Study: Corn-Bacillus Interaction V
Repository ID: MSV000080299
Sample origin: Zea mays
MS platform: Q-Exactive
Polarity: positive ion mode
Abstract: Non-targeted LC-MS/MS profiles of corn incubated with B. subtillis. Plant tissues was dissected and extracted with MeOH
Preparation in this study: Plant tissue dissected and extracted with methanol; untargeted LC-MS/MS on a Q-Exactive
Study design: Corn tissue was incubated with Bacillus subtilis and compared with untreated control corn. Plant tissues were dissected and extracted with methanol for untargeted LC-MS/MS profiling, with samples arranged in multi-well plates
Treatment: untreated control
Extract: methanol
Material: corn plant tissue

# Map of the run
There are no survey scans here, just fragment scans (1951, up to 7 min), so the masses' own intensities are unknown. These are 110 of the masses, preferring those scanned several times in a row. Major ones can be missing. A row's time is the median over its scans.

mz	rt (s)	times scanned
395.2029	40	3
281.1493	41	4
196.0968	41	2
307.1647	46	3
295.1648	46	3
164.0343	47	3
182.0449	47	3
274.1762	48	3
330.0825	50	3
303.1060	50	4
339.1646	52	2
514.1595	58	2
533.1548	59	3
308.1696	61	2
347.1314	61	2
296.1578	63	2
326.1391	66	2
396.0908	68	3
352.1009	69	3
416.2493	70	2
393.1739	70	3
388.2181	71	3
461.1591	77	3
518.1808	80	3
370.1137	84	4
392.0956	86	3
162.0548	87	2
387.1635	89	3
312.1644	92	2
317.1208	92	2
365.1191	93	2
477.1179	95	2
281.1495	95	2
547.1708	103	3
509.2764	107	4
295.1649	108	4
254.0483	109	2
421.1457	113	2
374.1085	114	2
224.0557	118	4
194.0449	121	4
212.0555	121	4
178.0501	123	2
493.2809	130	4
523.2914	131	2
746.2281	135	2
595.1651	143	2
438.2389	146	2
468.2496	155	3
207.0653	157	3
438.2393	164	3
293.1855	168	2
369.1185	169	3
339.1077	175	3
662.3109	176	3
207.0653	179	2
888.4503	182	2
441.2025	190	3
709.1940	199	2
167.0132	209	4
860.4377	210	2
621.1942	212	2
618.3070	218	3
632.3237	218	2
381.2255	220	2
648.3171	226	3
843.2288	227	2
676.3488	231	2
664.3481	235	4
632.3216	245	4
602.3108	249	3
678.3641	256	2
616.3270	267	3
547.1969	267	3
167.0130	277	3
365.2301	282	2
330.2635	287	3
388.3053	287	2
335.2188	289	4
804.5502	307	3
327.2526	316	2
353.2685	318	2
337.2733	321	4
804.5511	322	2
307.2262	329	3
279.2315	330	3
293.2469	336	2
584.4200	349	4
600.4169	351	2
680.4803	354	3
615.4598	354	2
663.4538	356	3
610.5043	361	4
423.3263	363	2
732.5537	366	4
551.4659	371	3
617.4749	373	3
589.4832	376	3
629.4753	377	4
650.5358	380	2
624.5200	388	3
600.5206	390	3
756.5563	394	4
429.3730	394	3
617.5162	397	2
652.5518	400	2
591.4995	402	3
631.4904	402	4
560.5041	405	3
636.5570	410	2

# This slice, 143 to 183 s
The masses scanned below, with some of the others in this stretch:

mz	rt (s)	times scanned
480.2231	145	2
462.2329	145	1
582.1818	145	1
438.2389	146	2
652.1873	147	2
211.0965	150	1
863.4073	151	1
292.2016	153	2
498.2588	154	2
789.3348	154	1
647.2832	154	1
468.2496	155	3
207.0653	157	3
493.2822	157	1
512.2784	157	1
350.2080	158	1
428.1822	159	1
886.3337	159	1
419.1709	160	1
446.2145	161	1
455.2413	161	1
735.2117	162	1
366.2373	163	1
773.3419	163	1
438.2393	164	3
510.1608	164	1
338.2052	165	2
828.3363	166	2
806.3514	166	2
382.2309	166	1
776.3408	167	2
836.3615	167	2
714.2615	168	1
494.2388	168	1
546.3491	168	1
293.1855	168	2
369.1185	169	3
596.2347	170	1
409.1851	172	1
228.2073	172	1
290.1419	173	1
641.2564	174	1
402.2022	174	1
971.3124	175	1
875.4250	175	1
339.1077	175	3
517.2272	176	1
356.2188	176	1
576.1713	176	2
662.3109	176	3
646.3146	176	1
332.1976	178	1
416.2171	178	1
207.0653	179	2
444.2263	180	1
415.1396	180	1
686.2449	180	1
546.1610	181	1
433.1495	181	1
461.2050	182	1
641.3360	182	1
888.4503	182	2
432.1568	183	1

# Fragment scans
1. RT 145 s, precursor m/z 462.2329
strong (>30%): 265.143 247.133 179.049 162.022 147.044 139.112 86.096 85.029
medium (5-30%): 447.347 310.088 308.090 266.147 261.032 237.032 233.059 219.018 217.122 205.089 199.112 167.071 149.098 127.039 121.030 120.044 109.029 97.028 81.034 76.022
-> Composition C21H36NO10+; not identified further. This scan alone may not settle the call. (p = 0.93).
Assigned peaks: 81.034 C5H5O+; 85.029 C4H5O2+; 97.028 C5H5O2+; 109.029 C6H5O2+; 127.039 C6H7O3+; 139.112 C9H15O+; 147.044 C9H7O2+; 167.071 C9H11O3+; 179.049 C13H7O+; 199.112 C14H15O+; 205.089 C15H11N+•; 217.122 C14H17O2+; 233.059 C16H9O2+; 247.133 C15H19O3+; 265.143 C15H21O4+

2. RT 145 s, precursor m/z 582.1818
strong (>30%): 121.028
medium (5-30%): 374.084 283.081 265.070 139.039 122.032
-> Ion C26H32NO14+, likely [M+NH4]+ of C26H28O14; structure open. (p = 0.87).
Assigned peaks: 121.028 C7H5O2+; 139.039 C7H7O3+; 265.070 C13H13O6+; 283.081 C13H15O7+
Possible structures for C26H28O14 [M+NH4]+ (probability): 9% O=C1OCC2OC(Oc3ccc(cc3)C(=O)OCC3OC(Oc4ccc1cc4)C(O)C(O)C3O)C(O)C(O)C2O (in silico); 3% O=C(OCC1OC2OC3C(OC(COC(=O)c4ccc(O)cc4)C(O)C3O)OC2C(O)C1O)c1ccc(O)cc1 (in silico); 88% not listed

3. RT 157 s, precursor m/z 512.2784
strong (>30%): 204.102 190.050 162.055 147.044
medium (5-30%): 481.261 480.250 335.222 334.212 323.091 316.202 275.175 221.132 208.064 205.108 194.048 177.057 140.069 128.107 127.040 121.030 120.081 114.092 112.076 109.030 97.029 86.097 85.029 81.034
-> Small ions: 120.081 C8H10N+, 97.029 C5H5O2+, 86.097 C5H12N+, 85.029 C4H5O2+, 81.034 C5H5O+. Often a marker: 86.097 (leucine or isoleucine immonium); isomers are possible. No confident formula. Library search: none.

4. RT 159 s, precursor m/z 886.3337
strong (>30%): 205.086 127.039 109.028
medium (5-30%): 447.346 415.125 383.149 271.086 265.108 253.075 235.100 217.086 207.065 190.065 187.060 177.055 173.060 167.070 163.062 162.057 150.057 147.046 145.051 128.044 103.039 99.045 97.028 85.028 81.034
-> Small ions: 103.039 C4H7O3+, 99.045 C5H7O2+, 85.028 C4H5O2+. No confident formula. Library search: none.

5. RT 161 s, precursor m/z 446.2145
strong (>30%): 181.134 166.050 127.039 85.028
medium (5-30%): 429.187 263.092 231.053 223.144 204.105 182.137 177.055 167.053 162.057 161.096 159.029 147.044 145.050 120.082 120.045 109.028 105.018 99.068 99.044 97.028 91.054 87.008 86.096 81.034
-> Neutral losses: NH3 to 429.187. Small ions: 105.018 C3H5O4+, 91.054 C7H7+, 87.008 C3H3O3+, 86.096 C5H12N+, 85.028 C4H5O2+. Often a marker: 91.054 (benzyl or tropylium); isomers are possible. Ranked ion formulas (unconfirmed): C19H32N3O9+, score 0.40. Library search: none.

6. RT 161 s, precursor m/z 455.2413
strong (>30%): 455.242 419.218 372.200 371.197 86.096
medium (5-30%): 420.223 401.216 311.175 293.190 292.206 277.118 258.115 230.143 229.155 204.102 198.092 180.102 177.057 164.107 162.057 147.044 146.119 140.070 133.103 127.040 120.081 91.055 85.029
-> Ion C22H35N2O8+, likely [M+H]+ of C22H34N2O8; structure open. (p = 0.75).
Assigned peaks: 85.029 C4H5O2+; 86.096 C5H12N+; 91.055 C7H7+; 120.081 C8H10N+; 140.070 C7H10NO2+; 147.044 C9H7O2+; 164.107 C10H14NO+; 177.057 C13H7N+•; 180.102 C10H14NO2+; 198.092 C13H12NO+; 204.102 C12H14NO2+; 229.155 C11H21N2O3+; 230.143 C14H18N2O+•; 277.118 C14H17N2O4+; 292.206 C21H26N+; 293.190 C21H25O+; 311.175 C19H23N2O2+; 371.197 C21H27N2O4+; 401.216 C20H33O8+; 419.218 C22H31N2O6+; 455.242 precursor
Possible structures for C22H34N2O8 [M+H]+ (probability): 11% COC(=O)C(Cc1ccccc1)NC(=O)C(CC(C)C)NCC(=O)C(O)C(O)C(O)CO (in silico); 89% not listed

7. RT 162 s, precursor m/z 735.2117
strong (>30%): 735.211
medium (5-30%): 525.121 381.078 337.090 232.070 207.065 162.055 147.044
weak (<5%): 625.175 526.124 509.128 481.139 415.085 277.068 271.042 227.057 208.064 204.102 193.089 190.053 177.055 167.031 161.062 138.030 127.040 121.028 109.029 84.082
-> Small ions: 84.082 C5H10N+. No confident formula. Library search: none.

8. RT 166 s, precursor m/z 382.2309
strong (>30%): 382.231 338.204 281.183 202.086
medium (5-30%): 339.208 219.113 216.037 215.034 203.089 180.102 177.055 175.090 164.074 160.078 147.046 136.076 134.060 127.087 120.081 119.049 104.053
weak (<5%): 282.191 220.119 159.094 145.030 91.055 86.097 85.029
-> Small ions: 120.081 C8H10N+, 91.055 C7H7+, 86.097 C5H12N+, 85.029 C4H5O2+. Often a marker: 120.081 (phenylalanine immonium); isomers are possible. No confident formula. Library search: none.

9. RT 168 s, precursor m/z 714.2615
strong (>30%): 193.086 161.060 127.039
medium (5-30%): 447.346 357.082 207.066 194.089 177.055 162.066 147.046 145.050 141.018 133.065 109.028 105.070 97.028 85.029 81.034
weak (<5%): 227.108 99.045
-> Ion C32H44NO17+, likely [M+NH4]+ of C32H40O17; structure open. Another ion of the same compound would help confirm this. (p = 0.88).
Assigned peaks: 81.034 C5H5O+; 85.029 C4H5O2+; 97.028 C5H5O2+; 99.045 C5H7O2+; 105.070 C8H9+; 109.028 C6H5O2+; 127.039 C6H7O3+; 133.065 C9H9O+; 141.018 C6H5O4+; 145.050 C6H9O4+; 161.060 C10H9O2+; 177.055 C10H9O3+; 193.086 C11H13O3+; 207.066 C11H11O4+; 227.108 C15H15O2+; 357.082 C15H17O10+

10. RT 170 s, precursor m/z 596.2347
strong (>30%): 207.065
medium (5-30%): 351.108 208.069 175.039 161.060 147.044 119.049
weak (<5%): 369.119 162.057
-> Ion C28H38NO13+, likely [M+NH4]+ of C28H34O13; structure open. Another ion of the same compound would help confirm this. (p = 0.86).
Assigned peaks: 119.049 C8H7O+; 147.044 C9H7O2+; 161.060 C10H9O2+; 175.039 C10H7O3+; 207.065 C11H11O4+; 351.108 C17H19O8+; 369.119 C17H21O9+

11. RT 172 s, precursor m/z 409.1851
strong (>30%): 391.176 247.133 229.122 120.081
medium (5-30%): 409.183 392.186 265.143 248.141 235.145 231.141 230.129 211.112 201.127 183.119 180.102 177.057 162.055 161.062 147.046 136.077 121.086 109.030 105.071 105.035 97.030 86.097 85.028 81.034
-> Neutral losses: H2O to 391.176, C6H10O5 to 247.133, C6H12O6 to 229.122. Small ions: 120.081 C8H10N+, 86.097 C5H12N+, 85.028 C4H5O2+. Often a marker: 120.081 (phenylalanine immonium), 86.097 (leucine or isoleucine immonium); isomers are possible. No confident formula. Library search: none.

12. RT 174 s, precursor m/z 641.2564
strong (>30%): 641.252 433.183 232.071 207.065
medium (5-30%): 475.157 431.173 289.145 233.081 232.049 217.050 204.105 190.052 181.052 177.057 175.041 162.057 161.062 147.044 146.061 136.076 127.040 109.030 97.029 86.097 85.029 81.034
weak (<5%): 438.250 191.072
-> Small ions: 136.076 C8H10NO+, 97.029 C5H5O2+, 86.097 C5H12N+, 85.029 C4H5O2+, 81.034 C5H5O+. Often a marker: 86.097 (leucine or isoleucine immonium); isomers are possible. No confident formula. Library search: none.

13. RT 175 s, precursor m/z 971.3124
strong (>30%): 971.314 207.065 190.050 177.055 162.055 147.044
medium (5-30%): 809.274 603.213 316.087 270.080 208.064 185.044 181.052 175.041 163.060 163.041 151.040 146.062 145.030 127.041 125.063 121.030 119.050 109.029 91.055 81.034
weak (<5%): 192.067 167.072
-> Small ions: 91.055 C7H7+, 81.034 C5H5O+. No confident formula. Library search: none.

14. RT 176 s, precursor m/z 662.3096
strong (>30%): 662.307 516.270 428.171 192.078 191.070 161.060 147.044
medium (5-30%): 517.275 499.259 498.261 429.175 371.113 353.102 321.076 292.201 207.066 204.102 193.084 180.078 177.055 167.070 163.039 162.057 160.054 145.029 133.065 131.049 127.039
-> Small ions: 127.039 C6H7O3+. No confident formula. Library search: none.

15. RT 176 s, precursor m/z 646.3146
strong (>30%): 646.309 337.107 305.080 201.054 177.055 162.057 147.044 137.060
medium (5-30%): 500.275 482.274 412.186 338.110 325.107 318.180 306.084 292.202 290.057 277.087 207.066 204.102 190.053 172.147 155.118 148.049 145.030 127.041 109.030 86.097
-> Small ions: 86.097 C5H12N+. No confident formula. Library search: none.

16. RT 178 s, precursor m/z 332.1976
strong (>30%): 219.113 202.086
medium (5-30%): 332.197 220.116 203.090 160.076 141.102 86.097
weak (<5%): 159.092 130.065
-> [M+H]+ of C18H25N3O3; a weak lead is COC(=O)C(Cc1c[nH]c2ccccc12)NC(=O)C(N)CC(C)C or something close to it. (p = 0.60).
Assigned peaks: 86.097 C5H12N+; 130.065 C9H8N+; 141.102 C7H13N2O+; 159.092 C10H11N2+; 160.076 C10H10NO+; 202.086 C12H12NO2+; 219.113 C12H15N2O2+; 332.197 precursor

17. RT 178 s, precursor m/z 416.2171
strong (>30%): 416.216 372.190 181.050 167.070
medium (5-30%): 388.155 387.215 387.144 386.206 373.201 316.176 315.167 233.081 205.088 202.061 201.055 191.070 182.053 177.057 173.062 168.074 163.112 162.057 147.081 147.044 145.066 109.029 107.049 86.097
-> Neutral losses: CH2O to 386.206. Small ions: 163.112 C11H15O+, 86.097 C5H12N+. Often a marker: 86.097 (leucine or isoleucine immonium); isomers are possible. No confident formula. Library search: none.

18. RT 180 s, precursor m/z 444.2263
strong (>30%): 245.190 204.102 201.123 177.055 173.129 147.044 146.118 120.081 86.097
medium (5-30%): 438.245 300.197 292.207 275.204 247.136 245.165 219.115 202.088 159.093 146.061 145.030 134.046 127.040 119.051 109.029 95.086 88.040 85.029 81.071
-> Ion C25H31N3NaO3+, likely [M+Na]+ of C25H31N3O3; structure open. Another ion of the same compound would help confirm this. (p = 0.84).
Assigned peaks: 81.071 C6H9+; 85.029 C4H5O2+; 86.097 C5H12N+; 88.040 C3H6NO2+; 95.086 C7H11+; 109.029 C6H5O2+; 120.081 C8H10N+; 127.040 C7H6NNa+•; 146.061 C9H8NO+; 146.118 C7H16NO2+; 147.044 C9H7O2+; 173.129 C8H17N2O2+; 177.055 C10H9O3+; 201.123 C9H17N2O3+; 204.102 C12H14NO2+; 245.165 C15H21N2O+; 245.190 C17H25O+; 247.136 C18H17N+•; 292.207 C21H26N+; 300.197 C19H26NO2+

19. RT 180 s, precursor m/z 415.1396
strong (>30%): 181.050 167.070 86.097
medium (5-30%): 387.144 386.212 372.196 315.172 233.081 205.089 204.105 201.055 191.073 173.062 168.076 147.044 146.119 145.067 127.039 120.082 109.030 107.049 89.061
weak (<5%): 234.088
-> Neutral losses: CO to 387.144. Small ions: 89.061 C4H9O2+, 86.097 C5H12N+. Often a marker: 86.097 (leucine or isoleucine immonium); isomers are possible. No confident formula. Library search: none.

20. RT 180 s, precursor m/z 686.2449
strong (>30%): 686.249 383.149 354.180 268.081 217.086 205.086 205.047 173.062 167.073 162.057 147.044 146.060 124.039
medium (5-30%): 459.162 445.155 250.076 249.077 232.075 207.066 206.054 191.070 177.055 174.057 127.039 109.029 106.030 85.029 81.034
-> Small ions: 85.029 C4H5O2+, 81.034 C5H5O+. No confident formula. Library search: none.

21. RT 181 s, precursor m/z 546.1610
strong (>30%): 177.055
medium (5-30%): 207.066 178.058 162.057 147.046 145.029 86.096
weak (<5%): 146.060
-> Tentative composition C26H28NO12+. (p = 0.74).
Assigned peaks: 86.096 C5H12N+; 145.029 C9H5O2+; 146.060 C9H8NO+; 177.055 C10H9O3+; 207.066 C11H11O4+

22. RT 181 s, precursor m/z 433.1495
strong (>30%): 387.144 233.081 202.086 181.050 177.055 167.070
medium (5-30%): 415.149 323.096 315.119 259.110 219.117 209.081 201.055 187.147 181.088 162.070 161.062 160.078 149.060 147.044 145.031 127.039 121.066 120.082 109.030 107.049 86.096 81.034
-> Neutral losses: CH2O2 to 387.144. Small ions: 127.039 C6H7O3+, 86.096 C5H12N+, 81.034 C5H5O+. Often a marker: 86.096 (leucine or isoleucine immonium); isomers are possible. No confident formula. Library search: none.

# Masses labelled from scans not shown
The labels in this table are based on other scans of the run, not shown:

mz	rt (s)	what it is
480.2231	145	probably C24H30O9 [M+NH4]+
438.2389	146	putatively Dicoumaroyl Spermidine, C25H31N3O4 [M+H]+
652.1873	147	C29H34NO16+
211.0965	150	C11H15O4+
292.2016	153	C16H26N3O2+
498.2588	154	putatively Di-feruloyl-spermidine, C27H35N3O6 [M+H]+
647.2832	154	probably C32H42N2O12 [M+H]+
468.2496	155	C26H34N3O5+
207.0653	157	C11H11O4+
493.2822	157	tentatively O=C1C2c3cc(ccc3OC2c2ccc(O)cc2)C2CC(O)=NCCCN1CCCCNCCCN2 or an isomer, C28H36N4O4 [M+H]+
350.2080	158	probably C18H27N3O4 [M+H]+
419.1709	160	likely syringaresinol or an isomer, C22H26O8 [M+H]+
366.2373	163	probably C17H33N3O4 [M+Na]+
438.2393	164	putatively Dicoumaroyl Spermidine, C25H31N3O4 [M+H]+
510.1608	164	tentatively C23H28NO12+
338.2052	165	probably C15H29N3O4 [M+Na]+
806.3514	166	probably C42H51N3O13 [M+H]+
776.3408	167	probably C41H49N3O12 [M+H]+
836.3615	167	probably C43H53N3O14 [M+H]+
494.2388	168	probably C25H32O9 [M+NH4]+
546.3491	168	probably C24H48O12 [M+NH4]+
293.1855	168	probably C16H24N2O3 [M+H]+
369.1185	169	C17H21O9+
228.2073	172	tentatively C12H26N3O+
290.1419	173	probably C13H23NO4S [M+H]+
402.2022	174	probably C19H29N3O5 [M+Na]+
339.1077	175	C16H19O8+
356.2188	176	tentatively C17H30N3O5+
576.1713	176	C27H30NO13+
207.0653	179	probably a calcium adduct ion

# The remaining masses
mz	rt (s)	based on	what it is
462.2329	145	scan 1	probably C21H36NO10+
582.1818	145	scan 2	probably C26H28O14 [M+NH4]+
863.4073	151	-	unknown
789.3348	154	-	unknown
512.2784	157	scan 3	unknown
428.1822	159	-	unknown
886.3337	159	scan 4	unknown
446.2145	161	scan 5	unknown
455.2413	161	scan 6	probably C22H34N2O8 [M+H]+
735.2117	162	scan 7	unknown
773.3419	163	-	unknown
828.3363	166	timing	probably [M+Na]+ of the molecule that gives 806.3514 (C42H51N3O13)
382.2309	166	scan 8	unknown
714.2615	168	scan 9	probably C32H40O17 [M+NH4]+
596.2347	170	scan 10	probably C28H34O13 [M+NH4]+
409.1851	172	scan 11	unknown
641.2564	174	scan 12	unknown
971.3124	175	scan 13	unknown
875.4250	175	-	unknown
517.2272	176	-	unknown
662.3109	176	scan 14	unknown
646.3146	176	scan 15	unknown
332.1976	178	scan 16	tentatively COC(=O)C(Cc1c[nH]c2ccccc12)NC(=O)C(N)CC(C)C or an isomer, C18H25N3O3 [M+H]+
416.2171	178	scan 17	unknown
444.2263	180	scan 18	probably C25H31N3O3 [M+Na]+
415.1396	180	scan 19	unknown
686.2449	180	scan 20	unknown
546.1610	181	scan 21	tentatively C26H28NO12+
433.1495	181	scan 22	unknown
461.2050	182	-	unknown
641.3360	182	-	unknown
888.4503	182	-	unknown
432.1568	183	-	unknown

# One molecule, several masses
- At 166 s, 2 masses probably come from one molecule, C42H51N3O13: 806.3514 [M+H]+ and 828.3363 [M+Na]+.